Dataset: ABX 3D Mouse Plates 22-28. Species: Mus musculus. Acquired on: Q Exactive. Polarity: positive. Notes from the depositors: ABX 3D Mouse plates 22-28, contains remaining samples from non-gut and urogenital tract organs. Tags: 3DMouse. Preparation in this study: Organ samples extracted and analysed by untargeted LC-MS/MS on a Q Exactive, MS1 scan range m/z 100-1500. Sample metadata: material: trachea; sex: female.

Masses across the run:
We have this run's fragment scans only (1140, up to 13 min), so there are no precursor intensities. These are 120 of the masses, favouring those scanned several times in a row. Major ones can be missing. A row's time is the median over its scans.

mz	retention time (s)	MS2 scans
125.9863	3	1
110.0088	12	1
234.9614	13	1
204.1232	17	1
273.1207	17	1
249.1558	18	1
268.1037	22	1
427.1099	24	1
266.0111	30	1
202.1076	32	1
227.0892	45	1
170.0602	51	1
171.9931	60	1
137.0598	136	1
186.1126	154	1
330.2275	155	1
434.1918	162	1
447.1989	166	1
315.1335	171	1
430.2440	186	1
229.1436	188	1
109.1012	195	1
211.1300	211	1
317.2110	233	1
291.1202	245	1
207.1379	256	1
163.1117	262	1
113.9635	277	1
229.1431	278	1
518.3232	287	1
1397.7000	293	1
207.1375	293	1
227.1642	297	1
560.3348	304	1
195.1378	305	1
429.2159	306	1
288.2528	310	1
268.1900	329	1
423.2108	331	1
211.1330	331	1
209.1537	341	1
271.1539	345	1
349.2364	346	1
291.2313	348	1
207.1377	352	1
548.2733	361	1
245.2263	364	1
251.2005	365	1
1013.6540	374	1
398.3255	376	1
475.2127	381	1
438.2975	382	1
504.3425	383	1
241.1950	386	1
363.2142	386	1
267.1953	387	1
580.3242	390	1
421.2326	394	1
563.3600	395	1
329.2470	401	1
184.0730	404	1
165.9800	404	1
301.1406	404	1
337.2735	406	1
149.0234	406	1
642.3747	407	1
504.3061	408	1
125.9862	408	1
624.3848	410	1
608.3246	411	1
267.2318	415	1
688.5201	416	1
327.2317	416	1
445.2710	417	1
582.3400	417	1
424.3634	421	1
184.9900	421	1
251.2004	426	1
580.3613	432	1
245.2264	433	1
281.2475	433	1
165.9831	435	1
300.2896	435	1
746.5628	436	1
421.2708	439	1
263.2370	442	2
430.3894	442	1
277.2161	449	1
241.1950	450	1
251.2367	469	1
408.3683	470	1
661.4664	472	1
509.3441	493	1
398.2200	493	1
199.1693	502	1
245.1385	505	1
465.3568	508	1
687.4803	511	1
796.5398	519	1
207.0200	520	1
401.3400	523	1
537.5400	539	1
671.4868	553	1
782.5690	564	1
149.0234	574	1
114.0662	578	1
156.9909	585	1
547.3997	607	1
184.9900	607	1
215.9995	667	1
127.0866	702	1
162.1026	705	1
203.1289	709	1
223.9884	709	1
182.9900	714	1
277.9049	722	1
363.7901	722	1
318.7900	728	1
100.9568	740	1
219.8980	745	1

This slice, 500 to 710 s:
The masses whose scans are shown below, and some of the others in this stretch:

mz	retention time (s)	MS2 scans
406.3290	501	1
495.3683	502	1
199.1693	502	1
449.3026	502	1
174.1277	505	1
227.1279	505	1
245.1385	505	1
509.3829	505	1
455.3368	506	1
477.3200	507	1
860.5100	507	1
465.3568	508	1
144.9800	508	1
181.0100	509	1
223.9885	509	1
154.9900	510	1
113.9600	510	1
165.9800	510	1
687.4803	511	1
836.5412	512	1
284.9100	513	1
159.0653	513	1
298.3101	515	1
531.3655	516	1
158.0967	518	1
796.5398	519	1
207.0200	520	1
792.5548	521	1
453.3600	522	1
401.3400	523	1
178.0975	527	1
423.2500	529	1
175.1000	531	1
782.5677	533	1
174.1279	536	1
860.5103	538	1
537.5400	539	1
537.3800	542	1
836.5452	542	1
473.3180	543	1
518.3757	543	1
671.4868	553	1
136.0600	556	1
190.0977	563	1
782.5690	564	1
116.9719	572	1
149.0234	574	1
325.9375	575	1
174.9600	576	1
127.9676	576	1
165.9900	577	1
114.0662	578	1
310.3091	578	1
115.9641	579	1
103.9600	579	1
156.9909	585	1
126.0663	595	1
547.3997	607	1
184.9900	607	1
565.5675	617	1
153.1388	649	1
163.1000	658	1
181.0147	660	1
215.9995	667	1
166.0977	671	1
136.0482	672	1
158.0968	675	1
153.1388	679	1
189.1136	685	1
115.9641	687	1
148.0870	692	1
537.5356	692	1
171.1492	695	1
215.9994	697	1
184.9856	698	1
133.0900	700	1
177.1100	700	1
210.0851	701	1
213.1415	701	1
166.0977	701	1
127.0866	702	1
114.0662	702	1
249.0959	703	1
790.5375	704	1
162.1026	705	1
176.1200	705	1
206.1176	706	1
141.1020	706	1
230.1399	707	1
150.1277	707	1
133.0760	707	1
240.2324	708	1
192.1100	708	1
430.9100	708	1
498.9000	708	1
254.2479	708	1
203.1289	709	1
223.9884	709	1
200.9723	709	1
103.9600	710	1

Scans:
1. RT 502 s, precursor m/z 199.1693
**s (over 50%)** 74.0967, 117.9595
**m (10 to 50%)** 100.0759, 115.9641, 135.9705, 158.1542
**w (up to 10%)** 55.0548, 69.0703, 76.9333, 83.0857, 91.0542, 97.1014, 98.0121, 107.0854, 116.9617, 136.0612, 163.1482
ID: Ion C12H23O2+, likely [M+H]+ of C12H22O2; structure open. Much of the strong signal is not assigned to this ion.

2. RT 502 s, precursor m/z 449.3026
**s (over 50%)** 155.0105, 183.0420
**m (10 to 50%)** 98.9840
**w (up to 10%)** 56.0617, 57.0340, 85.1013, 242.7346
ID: Formula candidates: C23H46O6P+, score 0.67. The first would be C23H45O6P as [M+H]+. Assuming C23H46O6P+: peaks explained: 183.0420 C5H12O5P+, 155.0105 C3H8O5P+, 98.9840 H4O4P+, 85.1013 C6H13+, 57.0340 C3H5O+. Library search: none.

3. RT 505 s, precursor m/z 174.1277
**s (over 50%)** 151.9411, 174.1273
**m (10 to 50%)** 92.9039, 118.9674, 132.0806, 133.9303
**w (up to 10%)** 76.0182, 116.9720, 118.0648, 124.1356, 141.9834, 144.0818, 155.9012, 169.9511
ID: Ion formula C12H16N+; adduct and structure open. A better scan would help confirm this.

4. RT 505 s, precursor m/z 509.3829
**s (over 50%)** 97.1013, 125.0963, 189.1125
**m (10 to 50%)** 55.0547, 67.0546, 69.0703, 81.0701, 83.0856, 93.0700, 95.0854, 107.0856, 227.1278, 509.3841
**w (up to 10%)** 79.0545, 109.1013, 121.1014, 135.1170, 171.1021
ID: Best ion formula, uncertain: C30H53O6+.
Annotated peaks:
55.0547 = C4H7+
67.0546 = C5H7+
69.0703 = C5H9+
79.0545 = C6H7+
81.0701 = C6H9+
83.0856 = C6H11+
93.0700 = C7H9+
95.0854 = C7H11+
97.1013 = C7H13+
107.0856 = C8H11+
109.1013 = C8H13+
121.1014 = C9H13+
125.0963 = C8H13O+
135.1170 = C10H15+
171.1021 = C9H15O3+
189.1125 = C9H17O4+
227.1278 = C12H19O4+
509.3841 = C30H53O6+ (precursor)

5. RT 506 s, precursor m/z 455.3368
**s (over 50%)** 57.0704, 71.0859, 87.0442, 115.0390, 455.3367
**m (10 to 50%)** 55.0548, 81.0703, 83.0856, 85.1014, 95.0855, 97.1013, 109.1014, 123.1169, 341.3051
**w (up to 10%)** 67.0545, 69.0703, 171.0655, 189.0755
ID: Best ion formula, uncertain: C26H47O6+.
Annotated peaks:
55.0548 = C4H7+
57.0704 = C4H9+
67.0545 = C5H7+
69.0703 = C5H9+
71.0859 = C5H11+
81.0703 = C6H9+
83.0856 = C6H11+
85.1014 = C6H13+
87.0442 = C4H7O2+
95.0855 = C7H11+
97.1013 = C7H13+
109.1014 = C8H13+
115.0390 = C5H7O3+
123.1169 = C9H15+
171.0655 = C8H11O4+
189.0755 = C8H13O5+
341.3051 = C21H41O3+
455.3367 = C26H47O6+ (precursor)

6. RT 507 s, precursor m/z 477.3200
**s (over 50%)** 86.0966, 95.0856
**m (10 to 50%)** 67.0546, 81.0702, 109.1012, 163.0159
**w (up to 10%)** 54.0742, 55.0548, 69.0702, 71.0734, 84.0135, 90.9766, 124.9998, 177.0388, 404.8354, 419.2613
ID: Small ions: 109.1012 C8H13+, 95.0856 C7H11+, 86.0966 C5H12N+, 81.0702 C6H9+, 69.0702 C5H9+, 67.0546 C5H7+, 55.0548 C4H7+. Often a marker: 86.0966 (leucine or isoleucine immonium); isomers are possible. No formula scored well. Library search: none.

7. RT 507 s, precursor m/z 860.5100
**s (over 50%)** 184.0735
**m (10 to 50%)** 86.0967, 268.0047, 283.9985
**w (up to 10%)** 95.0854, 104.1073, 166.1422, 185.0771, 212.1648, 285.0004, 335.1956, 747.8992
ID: Small ions: 104.1073 C5H14NO+, 86.0967 C5H12N+. No formula scored well. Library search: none.

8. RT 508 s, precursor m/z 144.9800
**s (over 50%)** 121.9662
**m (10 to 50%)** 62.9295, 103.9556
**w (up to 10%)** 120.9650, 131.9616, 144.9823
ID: Likely inorganic or metal-containing ion. A better scan would help confirm this.

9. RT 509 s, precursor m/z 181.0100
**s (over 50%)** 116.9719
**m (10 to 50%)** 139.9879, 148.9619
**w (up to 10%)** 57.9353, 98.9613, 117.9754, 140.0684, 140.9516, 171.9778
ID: Likely inorganic or metal-containing ion.

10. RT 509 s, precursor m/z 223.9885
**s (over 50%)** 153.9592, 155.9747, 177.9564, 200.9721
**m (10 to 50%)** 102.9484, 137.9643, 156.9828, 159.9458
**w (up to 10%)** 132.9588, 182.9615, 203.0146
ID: Likely inorganic or metal-containing ion.

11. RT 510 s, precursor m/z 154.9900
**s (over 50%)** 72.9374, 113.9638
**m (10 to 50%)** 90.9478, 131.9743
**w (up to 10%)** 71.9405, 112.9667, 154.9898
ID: Likely inorganic or metal-containing ion.

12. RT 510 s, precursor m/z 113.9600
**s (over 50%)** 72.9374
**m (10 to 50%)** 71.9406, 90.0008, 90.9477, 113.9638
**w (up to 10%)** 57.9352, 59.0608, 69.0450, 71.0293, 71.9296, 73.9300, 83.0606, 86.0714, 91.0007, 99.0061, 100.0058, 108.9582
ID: Likely inorganic or metal-containing ion.

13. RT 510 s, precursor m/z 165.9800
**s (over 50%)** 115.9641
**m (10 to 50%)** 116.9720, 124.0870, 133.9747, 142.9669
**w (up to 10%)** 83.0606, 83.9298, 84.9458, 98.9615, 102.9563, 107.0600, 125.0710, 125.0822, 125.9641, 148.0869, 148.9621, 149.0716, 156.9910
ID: Likely inorganic or metal-containing ion.

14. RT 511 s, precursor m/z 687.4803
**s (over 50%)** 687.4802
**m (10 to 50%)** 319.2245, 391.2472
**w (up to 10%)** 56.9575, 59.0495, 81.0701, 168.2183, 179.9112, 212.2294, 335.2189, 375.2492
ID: Small ions: 81.0701 C6H9+, 59.0495 C3H7O+. Formula candidates: C39H68NaO8+, score 0.38. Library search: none.

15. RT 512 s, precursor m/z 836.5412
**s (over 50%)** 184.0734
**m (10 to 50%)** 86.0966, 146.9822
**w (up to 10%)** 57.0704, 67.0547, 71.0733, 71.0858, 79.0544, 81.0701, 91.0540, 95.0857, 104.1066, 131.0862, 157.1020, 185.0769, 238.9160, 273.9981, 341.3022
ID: Best ion formula, uncertain: C46H79NO10P+. A better scan would help confirm this.
Annotated peaks:
57.0704 = C4H9+
67.0547 = C5H7+
81.0701 = C6H9+
86.0966 = C5H12N+
95.0857 = C7H11+
184.0734 = C5H15NO4P+

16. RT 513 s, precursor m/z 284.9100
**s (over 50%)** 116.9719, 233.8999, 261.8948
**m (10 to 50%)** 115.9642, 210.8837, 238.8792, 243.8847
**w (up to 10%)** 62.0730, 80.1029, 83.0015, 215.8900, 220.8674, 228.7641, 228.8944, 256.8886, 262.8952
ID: Likely inorganic or metal-containing ion.

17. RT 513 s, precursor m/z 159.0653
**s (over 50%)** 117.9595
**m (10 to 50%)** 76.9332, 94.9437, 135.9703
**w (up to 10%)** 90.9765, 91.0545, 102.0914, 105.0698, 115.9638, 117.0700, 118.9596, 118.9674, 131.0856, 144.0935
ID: Likely inorganic or metal-containing ion.

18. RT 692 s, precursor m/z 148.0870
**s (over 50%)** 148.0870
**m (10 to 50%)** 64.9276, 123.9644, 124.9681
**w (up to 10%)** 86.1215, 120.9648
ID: Best ion formula, uncertain: C8H10N3+. A better scan would help confirm this.

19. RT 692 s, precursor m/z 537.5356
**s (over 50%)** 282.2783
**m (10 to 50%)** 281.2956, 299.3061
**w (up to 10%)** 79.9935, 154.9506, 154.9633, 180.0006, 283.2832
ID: Tentatively N-[2-(hexadecanoylamino)ethyl]hexadecanamide, CCCCCCCCCCCCCCCC(=O)NCCNC(=O)CCCCCCCCCCCCCCC or a related isomer (C34H68N2O2, [M+H]+). Likely class: Fatty Acyls.
Annotated peaks:
281.2956 = C18H37N2+
282.2783 = C18H36NO+
299.3061 = C18H39N2O+

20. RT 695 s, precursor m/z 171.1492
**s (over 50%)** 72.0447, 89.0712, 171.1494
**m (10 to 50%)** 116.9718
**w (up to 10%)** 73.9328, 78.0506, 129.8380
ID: Tentatively 3-Cyclohexyl-1,1-dimethylurea, CN(C)C(=O)NC1CCCCC1 (C9H18N2O, [M+H]+).
Possible structures for C9H18N2O [M+H]+ (probability):
56% 3-Cyclohexyl-1,1-dimethylurea, CN(C)C(=O)NC1CCCCC1
44% not listed
Annotated peaks:
72.0447 = C3H6NO+
89.0712 = C3H9N2O+
171.1494 = C9H19N2O+ (precursor)

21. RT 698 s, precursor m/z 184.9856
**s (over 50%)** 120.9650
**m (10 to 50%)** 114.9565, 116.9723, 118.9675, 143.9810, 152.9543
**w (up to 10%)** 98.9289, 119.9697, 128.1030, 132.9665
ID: Likely inorganic or metal-containing ion.

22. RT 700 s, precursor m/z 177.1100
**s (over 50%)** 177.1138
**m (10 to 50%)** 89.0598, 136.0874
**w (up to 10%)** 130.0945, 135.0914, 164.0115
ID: Possibly a dimer of the ion at 89.0598. No formula scored well. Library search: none.

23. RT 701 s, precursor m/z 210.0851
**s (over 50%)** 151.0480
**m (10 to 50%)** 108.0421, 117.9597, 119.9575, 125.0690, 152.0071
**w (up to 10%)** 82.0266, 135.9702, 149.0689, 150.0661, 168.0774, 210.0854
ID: Best ion formula, uncertain: C7H13N3NaO3+.
Possible structures for C7H13N3O3 [M+Na]+ (probability):
17% CC(=O)NC(=O)NC(C)NC(C)=O (in silico)
83% not listed
Annotated peaks:
82.0266 = C2H5NNaO+
108.0421 = C4H7NNaO+
125.0690 = C4H10N2NaO+
149.0689 = C6H10N2NaO+
150.0661 = C7H8N3O+
151.0480 = C5H8N2NaO2+
152.0071 = C3H3N3NaO3+
168.0774 = C7H10N3O2+
210.0854 = C7H13N3NaO3+ (precursor)

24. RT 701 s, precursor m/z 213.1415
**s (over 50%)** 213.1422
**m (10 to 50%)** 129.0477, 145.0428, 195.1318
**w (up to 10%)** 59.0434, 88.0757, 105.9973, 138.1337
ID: Precursor loses H2O to 195.1318. No formula scored well. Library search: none.

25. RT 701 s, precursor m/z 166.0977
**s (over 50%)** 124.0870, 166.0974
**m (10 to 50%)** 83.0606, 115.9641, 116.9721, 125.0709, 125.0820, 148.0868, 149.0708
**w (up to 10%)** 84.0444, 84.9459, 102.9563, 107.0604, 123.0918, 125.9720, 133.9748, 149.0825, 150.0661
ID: Ion C8H12N3O+, likely [M+H]+ of C8H11N3O; structure open.
Annotated peaks:
83.0606 = C4H7N2+
84.0444 = C4H6NO+
107.0604 = C6H7N2+
124.0870 = C6H10N3+
125.0709 = C6H9N2O+
148.0868 = C8H10N3+
149.0708 = C8H9N2O+
166.0974 = C8H12N3O+ (precursor)

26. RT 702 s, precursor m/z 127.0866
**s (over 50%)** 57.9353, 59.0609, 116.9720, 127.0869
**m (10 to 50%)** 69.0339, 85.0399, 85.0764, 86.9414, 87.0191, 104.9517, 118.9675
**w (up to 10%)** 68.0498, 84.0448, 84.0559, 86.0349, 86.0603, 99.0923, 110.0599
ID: Ion C6H11N2O+, likely [M+H]+ of C6H10N2O; structure open.

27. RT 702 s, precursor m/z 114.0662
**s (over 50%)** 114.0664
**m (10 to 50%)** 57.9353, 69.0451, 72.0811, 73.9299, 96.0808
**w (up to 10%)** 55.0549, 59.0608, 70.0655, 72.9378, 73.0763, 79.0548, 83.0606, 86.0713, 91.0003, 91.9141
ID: Ion C4H8N3O+, likely [M+H]+ of C4H7N3O; structure open.

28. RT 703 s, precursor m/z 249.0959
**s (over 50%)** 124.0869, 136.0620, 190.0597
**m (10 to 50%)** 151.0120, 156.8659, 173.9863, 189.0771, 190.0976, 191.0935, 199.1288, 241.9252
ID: Small ions: 124.0869 C6H10N3+. No formula scored well. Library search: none.

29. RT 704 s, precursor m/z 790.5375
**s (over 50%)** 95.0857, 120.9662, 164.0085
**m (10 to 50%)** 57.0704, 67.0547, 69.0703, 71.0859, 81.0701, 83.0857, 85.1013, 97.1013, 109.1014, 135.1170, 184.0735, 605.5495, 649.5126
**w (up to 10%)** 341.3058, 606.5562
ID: Best ion formula, uncertain: C43H78NNaO8P+. Likely class: Glycerophospholipids. This ion alone may not settle the call.
Annotated peaks:
57.0704 = C4H9+
67.0547 = C5H7+
69.0703 = C5H9+
71.0859 = C5H11+
81.0701 = C6H9+
83.0857 = C6H11+
85.1013 = C6H13+
95.0857 = C7H11+
97.1013 = C7H13+
109.1014 = C8H13+
135.1170 = C10H15+
164.0085 = C2H8NNaO4P+
341.3058 = C21H41O3+

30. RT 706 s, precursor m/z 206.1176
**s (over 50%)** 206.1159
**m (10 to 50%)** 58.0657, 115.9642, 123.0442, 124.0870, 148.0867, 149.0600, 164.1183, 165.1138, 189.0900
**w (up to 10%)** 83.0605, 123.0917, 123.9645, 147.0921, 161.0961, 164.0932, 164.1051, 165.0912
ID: Precursor loses CH3NO to 161.0961. Small ions: 164.1183 C9H14N3+, 148.0867 C8H10N3+, 147.0921 C9H11N2+, 123.0442 C7H7O2+, 83.0605 C4H7N2+, 58.0657 C3H8N+. No formula scored well. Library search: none.

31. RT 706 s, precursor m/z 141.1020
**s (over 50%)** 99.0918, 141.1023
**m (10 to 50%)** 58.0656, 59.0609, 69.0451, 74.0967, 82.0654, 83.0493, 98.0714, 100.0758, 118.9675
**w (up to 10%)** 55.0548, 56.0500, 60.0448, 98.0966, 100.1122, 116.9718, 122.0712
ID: Ion C7H13N2O+, likely [M+H]+ of C7H12N2O; structure open.
Annotated peaks:
55.0548 = C4H7+
56.0500 = C3H6N+
58.0656 = C3H8N+
59.0609 = C2H7N2+
60.0448 = C2H6NO+
69.0451 = C3H5N2+
74.0967 = C4H12N+
82.0654 = C5H8N+
83.0493 = C5H7O+
98.0966 = C6H12N+
99.0918 = C5H11N2+
100.0758 = C5H10NO+
141.1023 = C7H13N2O+ (precursor)

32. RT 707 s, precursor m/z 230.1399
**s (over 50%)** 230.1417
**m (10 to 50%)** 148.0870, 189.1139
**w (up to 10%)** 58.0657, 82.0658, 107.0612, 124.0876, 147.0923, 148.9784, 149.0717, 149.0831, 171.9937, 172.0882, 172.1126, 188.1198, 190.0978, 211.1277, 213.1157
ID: Best ion formula, uncertain: C12H16N5+.
Annotated peaks:
58.0657 = C3H8N+
82.0658 = C5H8N+
107.0612 = C6H7N2+
124.0876 = C6H10N3+
147.0923 = C9H11N2+
148.0870 = C8H10N3+
149.0831 = C7H9N4+
189.1139 = C10H13N4+
230.1417 = C12H16N5+ (precursor)

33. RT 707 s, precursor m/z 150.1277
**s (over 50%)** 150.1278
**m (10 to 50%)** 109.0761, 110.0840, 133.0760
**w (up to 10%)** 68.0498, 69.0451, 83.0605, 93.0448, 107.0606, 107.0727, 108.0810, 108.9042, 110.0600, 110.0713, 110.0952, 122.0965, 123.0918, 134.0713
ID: Ion formula C10H16N+; adduct and structure open.

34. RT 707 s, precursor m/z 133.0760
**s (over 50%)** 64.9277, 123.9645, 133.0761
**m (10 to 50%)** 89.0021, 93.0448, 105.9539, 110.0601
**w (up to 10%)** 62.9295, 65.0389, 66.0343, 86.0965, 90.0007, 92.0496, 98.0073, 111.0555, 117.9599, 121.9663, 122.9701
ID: Best ion formula, uncertain: C8H9N2+. The call may need more than this one scan. Much of the strong signal is not assigned to this ion.

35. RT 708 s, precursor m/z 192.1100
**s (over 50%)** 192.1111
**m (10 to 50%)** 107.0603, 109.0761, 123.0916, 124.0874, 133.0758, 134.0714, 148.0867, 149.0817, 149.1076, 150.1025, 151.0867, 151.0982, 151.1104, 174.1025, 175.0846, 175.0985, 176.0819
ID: Precursor loses NH3 to 175.0846. Small ions: 150.1025 C8H12N3+, 148.0867 C8H10N3+, 134.0714 C7H8N3+, 123.0916 C7H11N2+, 109.0761 C6H9N2+. Formula candidates: C8H15N3NaO+, score 0.19. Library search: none.

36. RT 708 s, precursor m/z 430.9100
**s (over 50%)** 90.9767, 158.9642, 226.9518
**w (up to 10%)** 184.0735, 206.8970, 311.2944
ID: Likely salt cluster ion.

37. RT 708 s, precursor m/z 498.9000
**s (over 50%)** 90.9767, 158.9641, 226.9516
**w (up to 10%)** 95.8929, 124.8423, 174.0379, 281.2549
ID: Likely salt cluster ion.

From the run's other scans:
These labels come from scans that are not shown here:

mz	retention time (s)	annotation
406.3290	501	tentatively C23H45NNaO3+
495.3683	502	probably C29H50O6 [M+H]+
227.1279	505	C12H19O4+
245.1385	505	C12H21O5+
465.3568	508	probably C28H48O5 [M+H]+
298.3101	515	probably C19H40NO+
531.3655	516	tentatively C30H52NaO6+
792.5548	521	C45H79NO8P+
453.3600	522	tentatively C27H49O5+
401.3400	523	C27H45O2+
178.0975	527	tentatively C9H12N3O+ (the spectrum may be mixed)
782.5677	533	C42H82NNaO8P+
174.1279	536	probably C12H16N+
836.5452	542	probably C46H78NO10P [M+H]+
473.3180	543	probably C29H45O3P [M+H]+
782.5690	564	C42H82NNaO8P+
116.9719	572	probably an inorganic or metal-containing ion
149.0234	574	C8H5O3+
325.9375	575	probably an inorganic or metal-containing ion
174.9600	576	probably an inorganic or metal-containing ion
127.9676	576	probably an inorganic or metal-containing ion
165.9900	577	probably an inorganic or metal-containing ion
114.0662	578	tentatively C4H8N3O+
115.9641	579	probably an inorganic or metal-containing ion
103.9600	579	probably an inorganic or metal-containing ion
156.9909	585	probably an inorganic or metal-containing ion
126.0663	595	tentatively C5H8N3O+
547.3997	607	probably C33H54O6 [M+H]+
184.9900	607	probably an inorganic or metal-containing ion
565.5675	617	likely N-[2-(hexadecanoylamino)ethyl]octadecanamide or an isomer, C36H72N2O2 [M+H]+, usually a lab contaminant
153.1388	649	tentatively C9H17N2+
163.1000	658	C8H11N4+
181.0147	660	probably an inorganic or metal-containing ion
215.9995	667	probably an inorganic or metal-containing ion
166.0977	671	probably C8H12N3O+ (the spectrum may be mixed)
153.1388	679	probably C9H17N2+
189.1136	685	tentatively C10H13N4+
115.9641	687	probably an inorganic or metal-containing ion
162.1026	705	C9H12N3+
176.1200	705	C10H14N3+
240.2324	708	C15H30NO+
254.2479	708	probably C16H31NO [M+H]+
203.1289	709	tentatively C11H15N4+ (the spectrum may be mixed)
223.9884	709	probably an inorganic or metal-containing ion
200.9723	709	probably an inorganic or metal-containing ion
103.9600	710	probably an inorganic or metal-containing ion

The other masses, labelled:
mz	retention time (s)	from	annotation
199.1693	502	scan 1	probably C12H22O2 [M+H]+ (the spectrum may be mixed)
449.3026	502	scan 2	unknown
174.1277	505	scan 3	probably C12H16N+
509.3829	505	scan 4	tentatively C30H53O6+
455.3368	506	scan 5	tentatively C26H47O6+
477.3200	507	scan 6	unknown
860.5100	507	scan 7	unknown
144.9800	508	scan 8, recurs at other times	probably an inorganic or metal-containing ion (perhaps background, or a peak's tail)
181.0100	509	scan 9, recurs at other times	probably an inorganic or metal-containing ion (perhaps background, or a peak's tail)
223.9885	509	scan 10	probably an inorganic or metal-containing ion
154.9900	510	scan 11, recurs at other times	probably an inorganic or metal-containing ion (perhaps background, or a peak's tail)
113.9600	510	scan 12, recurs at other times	probably an inorganic or metal-containing ion (perhaps background, or a peak's tail)
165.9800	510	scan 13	probably an inorganic or metal-containing ion
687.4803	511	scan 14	unknown
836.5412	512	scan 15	tentatively C46H79NO10P+
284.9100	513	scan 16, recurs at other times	probably an inorganic or metal-containing ion (perhaps background, or a peak's tail)
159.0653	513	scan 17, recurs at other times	probably an inorganic or metal-containing ion (perhaps background, or a peak's tail)
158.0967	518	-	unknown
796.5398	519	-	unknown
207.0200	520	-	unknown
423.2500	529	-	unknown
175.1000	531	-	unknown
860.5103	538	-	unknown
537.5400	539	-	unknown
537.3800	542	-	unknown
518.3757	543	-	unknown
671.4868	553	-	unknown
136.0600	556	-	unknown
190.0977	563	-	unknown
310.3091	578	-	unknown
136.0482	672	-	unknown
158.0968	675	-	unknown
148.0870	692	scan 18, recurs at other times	tentatively C8H10N3+ (perhaps background, or a peak's tail)
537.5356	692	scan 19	tentatively N-[2-(hexadecanoylamino)ethyl]hexadecanamide or an isomer, C34H68N2O2 [M+H]+, usually a lab contaminant
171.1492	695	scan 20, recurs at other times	tentatively 3-Cyclohexyl-1,1-dimethylurea, C9H18N2O [M+H]+ (perhaps background, or a peak's tail)
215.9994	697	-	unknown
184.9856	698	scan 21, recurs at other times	probably an inorganic or metal-containing ion (perhaps background, or a peak's tail)
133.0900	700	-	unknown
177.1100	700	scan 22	unknown
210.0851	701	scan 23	tentatively C7H13N3NaO3+
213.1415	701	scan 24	unknown
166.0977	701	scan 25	probably C8H11N3O [M+H]+
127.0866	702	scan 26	probably C6H10N2O [M+H]+
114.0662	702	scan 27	probably C4H7N3O [M+H]+
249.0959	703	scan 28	unknown
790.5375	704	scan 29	tentatively C43H78NNaO8P+
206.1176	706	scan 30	unknown
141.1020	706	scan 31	probably C7H12N2O [M+H]+
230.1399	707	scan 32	tentatively C12H16N5+
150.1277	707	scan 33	probably C10H16N+
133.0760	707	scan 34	tentatively C8H9N2+ (the spectrum may be mixed)
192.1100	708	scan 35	unknown
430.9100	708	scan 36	probably a salt cluster ion
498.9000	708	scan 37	probably a salt cluster ion